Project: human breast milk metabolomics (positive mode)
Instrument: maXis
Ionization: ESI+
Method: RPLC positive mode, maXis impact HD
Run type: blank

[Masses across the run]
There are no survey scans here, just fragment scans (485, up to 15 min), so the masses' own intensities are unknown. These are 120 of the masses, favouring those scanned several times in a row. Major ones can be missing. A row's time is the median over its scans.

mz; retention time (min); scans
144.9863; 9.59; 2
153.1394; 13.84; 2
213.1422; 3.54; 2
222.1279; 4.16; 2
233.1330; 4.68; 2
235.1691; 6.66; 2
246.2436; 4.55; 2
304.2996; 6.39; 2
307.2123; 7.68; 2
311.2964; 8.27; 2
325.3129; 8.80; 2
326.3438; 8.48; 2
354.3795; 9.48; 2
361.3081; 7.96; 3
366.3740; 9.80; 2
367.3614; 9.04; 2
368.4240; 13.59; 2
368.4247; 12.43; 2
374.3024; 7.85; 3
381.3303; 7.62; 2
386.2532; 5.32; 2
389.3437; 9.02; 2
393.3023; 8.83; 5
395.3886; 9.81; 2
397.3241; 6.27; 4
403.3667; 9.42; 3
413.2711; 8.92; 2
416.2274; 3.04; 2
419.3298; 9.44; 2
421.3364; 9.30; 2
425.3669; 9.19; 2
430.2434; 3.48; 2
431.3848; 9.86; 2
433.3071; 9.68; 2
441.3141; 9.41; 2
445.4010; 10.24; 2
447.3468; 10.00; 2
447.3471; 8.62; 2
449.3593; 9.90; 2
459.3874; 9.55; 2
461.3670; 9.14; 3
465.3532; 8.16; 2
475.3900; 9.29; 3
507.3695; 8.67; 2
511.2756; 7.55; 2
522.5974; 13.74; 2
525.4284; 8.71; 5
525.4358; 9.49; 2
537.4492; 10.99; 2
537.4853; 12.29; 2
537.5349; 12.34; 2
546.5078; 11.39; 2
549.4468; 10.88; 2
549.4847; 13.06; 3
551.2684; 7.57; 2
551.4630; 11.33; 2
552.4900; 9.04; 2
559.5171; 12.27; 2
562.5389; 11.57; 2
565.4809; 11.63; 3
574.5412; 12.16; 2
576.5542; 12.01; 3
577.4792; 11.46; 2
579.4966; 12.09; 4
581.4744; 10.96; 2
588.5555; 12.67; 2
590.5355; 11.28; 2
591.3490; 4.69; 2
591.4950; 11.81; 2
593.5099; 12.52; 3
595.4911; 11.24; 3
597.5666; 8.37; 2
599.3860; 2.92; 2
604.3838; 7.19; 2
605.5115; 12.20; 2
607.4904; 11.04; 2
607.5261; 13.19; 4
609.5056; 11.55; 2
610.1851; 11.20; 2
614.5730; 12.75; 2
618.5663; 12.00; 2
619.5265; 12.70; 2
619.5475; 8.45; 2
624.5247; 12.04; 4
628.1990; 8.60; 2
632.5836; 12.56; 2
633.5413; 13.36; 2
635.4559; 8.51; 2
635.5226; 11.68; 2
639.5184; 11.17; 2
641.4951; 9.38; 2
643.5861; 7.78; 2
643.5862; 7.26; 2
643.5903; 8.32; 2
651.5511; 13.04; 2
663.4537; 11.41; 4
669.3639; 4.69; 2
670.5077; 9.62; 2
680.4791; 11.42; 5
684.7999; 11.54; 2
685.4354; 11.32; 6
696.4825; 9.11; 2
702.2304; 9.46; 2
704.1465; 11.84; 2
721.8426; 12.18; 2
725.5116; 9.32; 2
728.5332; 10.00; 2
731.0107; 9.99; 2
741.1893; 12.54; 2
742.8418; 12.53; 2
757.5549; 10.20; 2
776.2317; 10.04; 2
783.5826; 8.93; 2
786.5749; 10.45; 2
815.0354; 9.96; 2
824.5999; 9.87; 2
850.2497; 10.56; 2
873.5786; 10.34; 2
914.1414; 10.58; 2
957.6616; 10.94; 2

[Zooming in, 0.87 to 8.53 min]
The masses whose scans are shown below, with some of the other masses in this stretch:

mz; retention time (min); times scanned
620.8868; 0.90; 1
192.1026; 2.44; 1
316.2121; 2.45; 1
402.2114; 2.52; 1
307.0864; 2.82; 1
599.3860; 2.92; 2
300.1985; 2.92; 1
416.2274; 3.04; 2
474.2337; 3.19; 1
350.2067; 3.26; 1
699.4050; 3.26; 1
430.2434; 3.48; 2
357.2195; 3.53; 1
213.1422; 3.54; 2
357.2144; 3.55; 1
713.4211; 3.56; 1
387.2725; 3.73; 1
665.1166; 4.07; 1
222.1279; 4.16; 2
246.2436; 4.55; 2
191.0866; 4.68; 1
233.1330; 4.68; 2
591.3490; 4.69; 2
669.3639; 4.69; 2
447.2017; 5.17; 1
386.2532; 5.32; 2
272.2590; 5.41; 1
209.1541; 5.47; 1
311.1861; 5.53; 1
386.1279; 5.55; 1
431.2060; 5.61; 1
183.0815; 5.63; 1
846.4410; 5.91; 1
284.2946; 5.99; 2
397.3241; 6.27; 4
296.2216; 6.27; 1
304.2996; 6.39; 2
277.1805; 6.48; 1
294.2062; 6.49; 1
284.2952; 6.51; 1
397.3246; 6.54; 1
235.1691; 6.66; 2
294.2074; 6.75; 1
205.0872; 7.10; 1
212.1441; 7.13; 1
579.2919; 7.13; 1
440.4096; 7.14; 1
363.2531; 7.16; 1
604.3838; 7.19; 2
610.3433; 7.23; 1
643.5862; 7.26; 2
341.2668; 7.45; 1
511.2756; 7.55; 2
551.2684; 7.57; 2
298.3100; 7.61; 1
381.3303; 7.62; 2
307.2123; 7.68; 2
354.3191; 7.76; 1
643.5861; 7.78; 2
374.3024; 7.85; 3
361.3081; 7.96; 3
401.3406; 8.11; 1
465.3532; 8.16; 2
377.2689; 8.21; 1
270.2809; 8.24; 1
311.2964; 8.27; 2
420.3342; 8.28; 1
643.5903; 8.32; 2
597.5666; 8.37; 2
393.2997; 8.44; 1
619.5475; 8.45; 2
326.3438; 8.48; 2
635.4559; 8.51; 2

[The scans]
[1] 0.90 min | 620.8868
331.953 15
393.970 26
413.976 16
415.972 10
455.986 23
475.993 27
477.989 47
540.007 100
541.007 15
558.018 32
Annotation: Likely inorganic or metal-containing ion.

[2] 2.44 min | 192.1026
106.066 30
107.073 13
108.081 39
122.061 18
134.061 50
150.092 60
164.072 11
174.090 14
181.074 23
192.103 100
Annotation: Ion formula C11H14NO2+; adduct and structure open.
Assigned peaks: m/z 192.103 C11H14NO2+ precursor; m/z 174.090 C11H12NO+; m/z 164.072 C9H10NO2+; m/z 150.092 C9H12NO+; m/z 134.061 C8H8NO+; m/z 122.061 C7H8NO+; m/z 108.081 C7H10N+; m/z 106.066 C7H8N+

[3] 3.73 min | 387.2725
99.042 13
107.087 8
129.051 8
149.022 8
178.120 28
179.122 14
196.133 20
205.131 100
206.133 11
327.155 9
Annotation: Ion formula C20H36N4NaO2+; adduct and structure open. A better scan would help confirm this.
Assigned peaks: m/z 205.131 C10H18N2NaO+; m/z 178.120 C9H17NNaO+; m/z 107.087 C8H11+; m/z 99.042 C3H8NaO2+

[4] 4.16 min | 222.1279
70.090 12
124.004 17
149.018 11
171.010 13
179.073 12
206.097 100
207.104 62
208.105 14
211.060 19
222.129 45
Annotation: C16H16N+; most likely C16H15N as [M+H]+. No structure assigned.
Assigned peaks: m/z 222.129 C16H16N+ precursor; m/z 206.097 C15H12N+

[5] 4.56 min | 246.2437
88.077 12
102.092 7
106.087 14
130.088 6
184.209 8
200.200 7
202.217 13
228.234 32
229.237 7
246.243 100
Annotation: Tentative composition C14H32NO2+.
Assigned peaks: m/z 246.243 C14H32NO2+ precursor; m/z 228.234 C14H30NO+; m/z 202.217 C12H28NO+; m/z 200.200 C12H26NO+; m/z 106.087 C4H12NO2+; m/z 102.092 C5H12NO+; m/z 88.077 C4H10NO+
Candidates, with the chance of each: Myristic acid, CCCCCCCCCCCCCC(=O)O as [M+NH4]+, p=0.25; 2-[decyl(2-hydroxyethyl)amino]ethanol, CCCCCCCCCCN(CCO)CCO as [M+H]+, p=0.03; not listed, p=0.72

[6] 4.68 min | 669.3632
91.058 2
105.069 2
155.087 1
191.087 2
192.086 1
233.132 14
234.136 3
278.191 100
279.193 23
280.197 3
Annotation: Ion formula C42H50N2NaO4+; adduct and structure open.
Candidates for C21H25NO2 [2M+Na]+, with the chance of each: CN(C)CCCC1(OC=O)c2ccccc2CCc2ccccc21 (in silico), p=0.15; not listed, p=0.85

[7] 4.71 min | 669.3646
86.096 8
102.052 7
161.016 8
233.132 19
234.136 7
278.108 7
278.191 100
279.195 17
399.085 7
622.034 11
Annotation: Tentative composition C42H50N2NaO4+. A better scan would help confirm this.
Assigned peaks: m/z 86.096 C5H12N+
Candidates for C21H25NO2 [2M+Na]+, with the chance of each: CN(C)CCCC1(OC=O)c2ccccc2CCc2ccccc21 (in silico), p=0.12; not listed, p=0.88

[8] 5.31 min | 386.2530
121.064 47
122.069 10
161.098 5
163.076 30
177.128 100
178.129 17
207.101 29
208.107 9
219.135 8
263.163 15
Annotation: Tentative composition C20H36NO6+.
Assigned peaks: m/z 207.101 C12H15O3+; m/z 177.128 C12H17O+; m/z 163.076 C10H11O2+; m/z 161.098 C11H13O+; m/z 121.064 C8H9O+
Candidates for C20H32O6 [M+NH4]+, with the chance of each: Cc1cc(CCC(=O)OCCOCCOCCO)cc(C(C)(C)C)c1O, p=0.14; not listed, p=0.86

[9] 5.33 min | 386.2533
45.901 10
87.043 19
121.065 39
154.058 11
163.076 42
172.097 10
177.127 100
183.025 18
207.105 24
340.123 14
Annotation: Tentative composition C20H36NO6+.
Assigned peaks: m/z 177.127 C12H17O+; m/z 172.097 C8H14NO3+; m/z 163.076 C10H11O2+; m/z 121.065 C8H9O+; m/z 87.043 C4H7O2+
Candidates for C20H32O6 [M+NH4]+, with the chance of each: Cc1cc(CCC(=O)OCCOCCOCCO)cc(C(C)(C)C)c1O, p=0.14; not listed, p=0.86

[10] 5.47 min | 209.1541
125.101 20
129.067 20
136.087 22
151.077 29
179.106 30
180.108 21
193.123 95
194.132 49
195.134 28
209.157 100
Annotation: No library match. Candidate ion formulas, none certain: C13H21O2+ 0.44.

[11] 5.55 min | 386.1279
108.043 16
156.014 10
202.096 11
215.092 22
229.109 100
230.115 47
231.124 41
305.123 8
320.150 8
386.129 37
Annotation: C18H20N5O3S+; most likely C18H19N5O3S as [M+H]+. No structure assigned.
Assigned peaks: m/z 386.129 C18H20N5O3S+ precursor; m/z 320.150 C18H18N5O+; m/z 231.124 C12H15N4O+; m/z 229.109 C12H13N4O+; m/z 215.092 C11H11N4O+

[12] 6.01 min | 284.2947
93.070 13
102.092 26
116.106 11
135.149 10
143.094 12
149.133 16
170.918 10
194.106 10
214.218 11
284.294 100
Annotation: Tentative composition C18H38NO+.

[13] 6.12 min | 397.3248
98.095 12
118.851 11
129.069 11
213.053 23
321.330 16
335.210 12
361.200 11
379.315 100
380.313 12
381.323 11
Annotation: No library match. Candidate ion formulas, none certain: C26H41N2O+ 0.22. Neutral losses: H2O to 379.315.

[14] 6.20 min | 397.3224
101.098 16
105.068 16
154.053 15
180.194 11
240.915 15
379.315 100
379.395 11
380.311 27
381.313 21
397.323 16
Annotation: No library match. Candidate ion formulas, none certain: C26H41N2O+ 0.72. The first would be C26H40N2O as [M+H]+. Neutral losses: H2O to 379.315.

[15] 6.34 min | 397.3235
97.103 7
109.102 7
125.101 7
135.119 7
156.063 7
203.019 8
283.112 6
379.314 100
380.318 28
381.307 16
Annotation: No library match. Candidate ion formulas, none certain: C26H41N2O+ 0.47. Neutral losses: H2O to 379.314. Fragments with one fitting formula: 135.119 C10H15+, 109.102 C8H13+.

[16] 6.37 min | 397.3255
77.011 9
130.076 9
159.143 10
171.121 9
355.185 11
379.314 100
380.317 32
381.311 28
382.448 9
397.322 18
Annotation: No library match. Candidate ion formulas, none certain: C26H41N2O+ 0.14. Neutral losses: H2O to 379.314.

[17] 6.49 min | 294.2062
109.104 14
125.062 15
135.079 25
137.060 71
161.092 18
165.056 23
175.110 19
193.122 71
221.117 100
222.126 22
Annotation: C17H28NO3+; most likely C17H27NO3 as [M+H]+. No structure assigned.
Assigned peaks: m/z 221.117 C13H17O3+; m/z 193.122 C12H17O2+; m/z 175.110 C12H15O+; m/z 165.056 C9H9O3+; m/z 137.060 C8H9O2+; m/z 135.079 C9H11O+

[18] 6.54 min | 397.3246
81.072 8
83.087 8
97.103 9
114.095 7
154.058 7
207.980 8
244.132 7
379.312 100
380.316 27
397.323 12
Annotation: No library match. Candidate ion formulas, none certain: C26H41N2O+ 0.30. Neutral losses: H2O to 379.312. Fragments with one fitting formula: 83.087 C6H11+.

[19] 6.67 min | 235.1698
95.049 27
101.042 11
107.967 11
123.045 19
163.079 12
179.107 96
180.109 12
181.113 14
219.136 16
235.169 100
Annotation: C15H23O2+; most likely C15H22O2 as [M+H]+. No structure assigned.
Assigned peaks: m/z 235.169 C15H23O2+ precursor; m/z 219.136 C14H19O2+; m/z 179.107 C11H15O2+; m/z 123.045 C7H7O2+; m/z 95.049 C6H7O+

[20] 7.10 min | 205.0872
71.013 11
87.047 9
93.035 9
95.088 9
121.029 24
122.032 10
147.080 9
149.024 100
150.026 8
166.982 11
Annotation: Tentative composition C12H13O3+.
Assigned peaks: m/z 149.024 C8H5O3+; m/z 147.080 C10H11O+; m/z 121.029 C7H5O2+; m/z 93.035 C6H5O+; m/z 71.013 C3H3O2+

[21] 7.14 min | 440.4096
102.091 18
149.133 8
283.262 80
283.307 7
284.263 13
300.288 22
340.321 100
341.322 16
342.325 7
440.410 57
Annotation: C27H54NO3+; most likely C27H53NO3 as [M+H]+. No structure assigned.
Assigned peaks: m/z 440.410 C27H54NO3+ precursor; m/z 340.321 C21H42NO2+; m/z 300.288 C18H38NO2+; m/z 283.262 C18H35O2+; m/z 149.133 C11H17+; m/z 102.091 C5H12NO+
Candidates for C27H53NO3 [M+H]+, with the chance of each: CCCCCCCCCCCCCCCC(=O)OCCN1C(C)(C)CC(O)CC1(C)C (in silico), p=0.21; not listed, p=0.79

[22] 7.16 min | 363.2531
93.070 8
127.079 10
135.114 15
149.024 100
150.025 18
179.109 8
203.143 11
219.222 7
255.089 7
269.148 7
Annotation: [M+H]+ of C22H34O4; probably Diheptyl phthalate, CCCCCCCOC(=O)c1ccccc1C(=O)OCCCCCCC or a near isomer. Class: Benzene and substituted derivatives.
Assigned peaks: m/z 203.143 C14H19O+; m/z 149.024 C8H5O3+; m/z 93.070 C7H9+
Candidates for C22H34O4 [M+H]+, with the chance of each: Diheptyl phthalate, CCCCCCCOC(=O)c1ccccc1C(=O)OCCCCCCC, p=0.07; Butyl decyl phthalate, CCCCCCCCCCOC(=O)c1ccccc1C(=O)OCCCC, p=0.06; Diisoheptyl phthalate, CC(C)CCCCOC(=O)c1ccccc1C(=O)OCCCCC(C)C, p=0.04; not listed, p=0.83

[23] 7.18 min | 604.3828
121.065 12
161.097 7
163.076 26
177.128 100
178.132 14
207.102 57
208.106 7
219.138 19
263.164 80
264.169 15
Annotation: [M+NH4]+ of C34H50O8, probably Cc1cc(CCC(=O)OCCOCCOCCOC(=O)CCc2cc(C)c(O)c(C(C)(C)C)c2)cc(C(C)(C)C)c1O.
Assigned peaks: m/z 263.164 C16H23O3+ (*CCOC(=O)CCc1cc(C)c(O)c(C(C)(C)C)c1); m/z 219.138 C14H19O2+ (*C(=O)CCc1cc(C)c(O)c(C(C)(C)C)c1); m/z 207.102 C12H15O3+; m/z 177.128 C12H17O+ (*Cc1cc(C)c(O)c(C(C)(C)C)c1); m/z 163.076 C10H11O2+; m/z 161.097 C11H13O+; m/z 121.065 C8H9O+
Candidates for C34H50O8 [M+NH4]+, with the chance of each: Cc1cc(CCC(=O)OCCOCCOCCOC(=O)CCc2cc(C)c(O)c(C(C)(C)C)c2)cc(C(C)(C)C)c1O, p=0.84; not listed, p=0.16

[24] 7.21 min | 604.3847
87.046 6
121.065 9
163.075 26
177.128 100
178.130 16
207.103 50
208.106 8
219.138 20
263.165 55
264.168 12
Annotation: [M+NH4]+ of C34H50O8, probably Cc1cc(CCC(=O)OCCOCCOCCOC(=O)CCc2cc(C)c(O)c(C(C)(C)C)c2)cc(C(C)(C)C)c1O.
Assigned peaks: m/z 263.165 C16H23O3+ (*CCOC(=O)CCc1cc(C)c(O)c(C(C)(C)C)c1); m/z 219.138 C14H19O2+ (*C(=O)CCc1cc(C)c(O)c(C(C)(C)C)c1); m/z 207.103 C12H15O3+; m/z 177.128 C12H17O+ (*Cc1cc(C)c(O)c(C(C)(C)C)c1); m/z 163.075 C10H11O2+; m/z 121.065 C8H9O+; m/z 87.046 C4H7O2+
Candidates for C34H50O8 [M+NH4]+, with the chance of each: Cc1cc(CCC(=O)OCCOCCOCCOC(=O)CCc2cc(C)c(O)c(C(C)(C)C)c2)cc(C(C)(C)C)c1O, p=0.84; not listed, p=0.16

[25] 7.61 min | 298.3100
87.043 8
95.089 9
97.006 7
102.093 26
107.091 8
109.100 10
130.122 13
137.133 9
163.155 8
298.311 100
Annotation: Tentative composition C19H40NO+.

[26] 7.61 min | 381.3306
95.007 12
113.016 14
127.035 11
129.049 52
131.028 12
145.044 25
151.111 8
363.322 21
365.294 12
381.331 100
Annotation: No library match. No formula scored well. Neutral losses: H2O to 363.322.

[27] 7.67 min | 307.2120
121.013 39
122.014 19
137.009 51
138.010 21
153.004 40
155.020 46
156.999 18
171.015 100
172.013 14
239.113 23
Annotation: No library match. No formula scored well.

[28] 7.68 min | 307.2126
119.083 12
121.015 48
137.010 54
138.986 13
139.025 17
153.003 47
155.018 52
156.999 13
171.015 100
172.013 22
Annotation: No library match. No formula scored well.

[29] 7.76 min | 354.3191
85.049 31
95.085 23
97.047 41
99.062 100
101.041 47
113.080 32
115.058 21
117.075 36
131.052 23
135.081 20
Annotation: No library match. No formula scored well.

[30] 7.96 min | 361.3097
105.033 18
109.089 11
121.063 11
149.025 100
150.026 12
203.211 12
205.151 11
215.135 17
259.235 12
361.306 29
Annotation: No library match. No formula scored well.

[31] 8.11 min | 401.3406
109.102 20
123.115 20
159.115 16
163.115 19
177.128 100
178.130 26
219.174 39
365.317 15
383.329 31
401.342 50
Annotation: Ion formula C27H45O2+; adduct and structure open.
Assigned peaks: m/z 401.342 C27H45O2+ precursor; m/z 383.329 C27H43O+; m/z 219.174 C15H23O+; m/z 177.128 C12H17O+; m/z 109.102 C8H13+
Candidates for C27H44O2 [M+H]+, with the chance of each: 7alpha-Hydroxy-4-cholesten-3-one, CC(C)CCCC(C)C1CCC2C3C(O)C=C4CC(=O)CCC4(C)C3CCC12C, p=0.20; alfacalcidol, C=C1C(=CC=C2CCCC3(C)C2CCC3C(C)CCCC(C)C)CC(O)CC1O, p=0.12; not listed, p=0.68

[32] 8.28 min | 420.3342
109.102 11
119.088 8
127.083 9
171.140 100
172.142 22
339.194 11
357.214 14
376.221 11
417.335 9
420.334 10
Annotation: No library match. Candidate ion formulas, none certain: C22H46NO6+ 0.25. Fragments with one fitting formula: 171.140 C10H19O2+, 109.102 C8H13+.

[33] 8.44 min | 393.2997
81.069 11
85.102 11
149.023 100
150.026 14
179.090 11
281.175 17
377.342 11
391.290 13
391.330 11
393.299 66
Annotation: Tentative composition C24H41O4+.
Assigned peaks: m/z 393.299 C24H41O4+ precursor; m/z 281.175 C16H25O4+; m/z 149.023 C8H5O3+; m/z 85.102 C6H13+; m/z 81.069 C6H9+

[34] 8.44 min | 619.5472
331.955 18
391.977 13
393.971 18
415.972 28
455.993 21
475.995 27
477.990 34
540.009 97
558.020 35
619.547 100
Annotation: Likely inorganic or metal-containing ion.

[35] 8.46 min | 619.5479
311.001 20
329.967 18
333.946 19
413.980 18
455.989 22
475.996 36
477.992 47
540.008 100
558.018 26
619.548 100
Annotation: Likely inorganic or metal-containing ion. A better scan would help confirm this.

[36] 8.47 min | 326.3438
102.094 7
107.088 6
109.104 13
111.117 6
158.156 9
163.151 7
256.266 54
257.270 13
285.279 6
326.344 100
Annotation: Tentatively amylamine-C16:0, CCCCCCCCCCCCCCCC(=O)NCCCCC or a related isomer (C21H43NO, [M+H]+).
Assigned peaks: m/z 326.344 C21H44NO+ precursor; m/z 256.266 C16H34NO+; m/z 158.156 C9H20NO+; m/z 111.117 C8H15+
Candidates for C21H43NO [M+H]+, with the chance of each: amylamine-C16:0, CCCCCCCCCCCCCCCC(=O)NCCCCC, p=0.14; N-(3-methylbutyl)hexadecanamide, CCCCCCCCCCCCCCCC(=O)NCCC(C)C, p=0.04; not listed, p=0.82

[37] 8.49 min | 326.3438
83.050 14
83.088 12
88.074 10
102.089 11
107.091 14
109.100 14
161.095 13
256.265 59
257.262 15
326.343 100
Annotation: Tentative composition C21H44NO+. A better scan would help confirm this.

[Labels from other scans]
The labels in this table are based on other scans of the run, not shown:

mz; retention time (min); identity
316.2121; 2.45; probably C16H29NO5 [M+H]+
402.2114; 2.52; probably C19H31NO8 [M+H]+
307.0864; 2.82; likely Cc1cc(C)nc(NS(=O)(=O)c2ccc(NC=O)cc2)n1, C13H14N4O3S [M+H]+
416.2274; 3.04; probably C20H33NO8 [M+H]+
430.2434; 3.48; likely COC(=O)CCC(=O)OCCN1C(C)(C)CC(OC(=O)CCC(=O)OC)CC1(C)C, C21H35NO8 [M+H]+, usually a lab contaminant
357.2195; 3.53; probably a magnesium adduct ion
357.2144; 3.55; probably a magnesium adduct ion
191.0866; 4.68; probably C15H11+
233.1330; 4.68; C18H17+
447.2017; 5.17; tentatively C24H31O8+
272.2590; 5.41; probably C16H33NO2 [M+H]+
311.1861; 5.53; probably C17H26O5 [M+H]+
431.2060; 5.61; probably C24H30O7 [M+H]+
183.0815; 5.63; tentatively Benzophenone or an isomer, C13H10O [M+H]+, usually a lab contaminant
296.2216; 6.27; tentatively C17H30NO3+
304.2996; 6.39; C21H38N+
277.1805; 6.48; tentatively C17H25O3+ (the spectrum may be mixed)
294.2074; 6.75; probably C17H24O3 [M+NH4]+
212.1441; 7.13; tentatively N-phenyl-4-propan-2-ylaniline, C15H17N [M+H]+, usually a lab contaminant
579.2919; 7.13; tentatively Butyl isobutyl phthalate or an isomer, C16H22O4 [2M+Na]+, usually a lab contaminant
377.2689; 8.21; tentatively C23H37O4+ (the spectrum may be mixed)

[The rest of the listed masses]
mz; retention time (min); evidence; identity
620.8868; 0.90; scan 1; probably an inorganic or metal-containing ion
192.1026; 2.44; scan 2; C11H14NO2+
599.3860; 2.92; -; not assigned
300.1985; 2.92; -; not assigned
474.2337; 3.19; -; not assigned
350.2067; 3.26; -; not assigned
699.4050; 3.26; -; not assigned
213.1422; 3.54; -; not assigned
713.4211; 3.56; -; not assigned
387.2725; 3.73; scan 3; probably C20H36N4NaO2+
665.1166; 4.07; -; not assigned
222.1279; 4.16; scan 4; probably C16H15N [M+H]+
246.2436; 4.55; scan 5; tentatively C14H32NO2+
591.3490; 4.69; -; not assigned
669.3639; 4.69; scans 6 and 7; C42H50N2NaO4+
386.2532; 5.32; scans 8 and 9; tentatively C20H36NO6+
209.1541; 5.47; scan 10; not assigned
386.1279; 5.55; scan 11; probably C18H19N5O3S [M+H]+
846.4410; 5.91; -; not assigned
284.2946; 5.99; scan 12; tentatively C18H38NO+
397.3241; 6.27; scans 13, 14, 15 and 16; not assigned
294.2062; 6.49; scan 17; probably C17H27NO3 [M+H]+
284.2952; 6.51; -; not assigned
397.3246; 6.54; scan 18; not assigned
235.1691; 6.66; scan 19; probably C15H22O2 [M+H]+
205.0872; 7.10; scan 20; tentatively C12H13O3+
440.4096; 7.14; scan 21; probably C27H53NO3 [M+H]+
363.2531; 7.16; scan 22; likely Diheptyl phthalate or an isomer, C22H34O4 [M+H]+, usually a lab contaminant
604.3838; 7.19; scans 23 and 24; likely Cc1cc(CCC(=O)OCCOCCOCCOC(=O)CCc2cc(C)c(O)c(C(C)(C)C)c2)cc(C(C)(C)C)c1O, C34H50O8 [M+NH4]+, usually a lab contaminant
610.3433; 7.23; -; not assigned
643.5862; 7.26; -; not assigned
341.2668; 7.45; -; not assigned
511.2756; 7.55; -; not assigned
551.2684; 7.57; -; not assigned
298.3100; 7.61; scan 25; tentatively C19H40NO+
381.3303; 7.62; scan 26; not assigned
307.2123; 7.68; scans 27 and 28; not assigned
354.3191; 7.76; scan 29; not assigned
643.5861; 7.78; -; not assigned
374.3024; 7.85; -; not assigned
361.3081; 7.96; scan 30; not assigned
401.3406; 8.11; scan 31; C27H45O2+
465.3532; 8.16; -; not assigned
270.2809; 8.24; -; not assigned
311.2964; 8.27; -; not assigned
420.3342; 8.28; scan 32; not assigned
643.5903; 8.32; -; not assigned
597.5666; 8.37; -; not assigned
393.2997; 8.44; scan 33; tentatively C24H41O4+
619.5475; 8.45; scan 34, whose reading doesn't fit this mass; not assigned
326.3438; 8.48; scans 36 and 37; tentatively amylamine-C16:0 or an isomer, C21H43NO [M+H]+, usually a lab contaminant
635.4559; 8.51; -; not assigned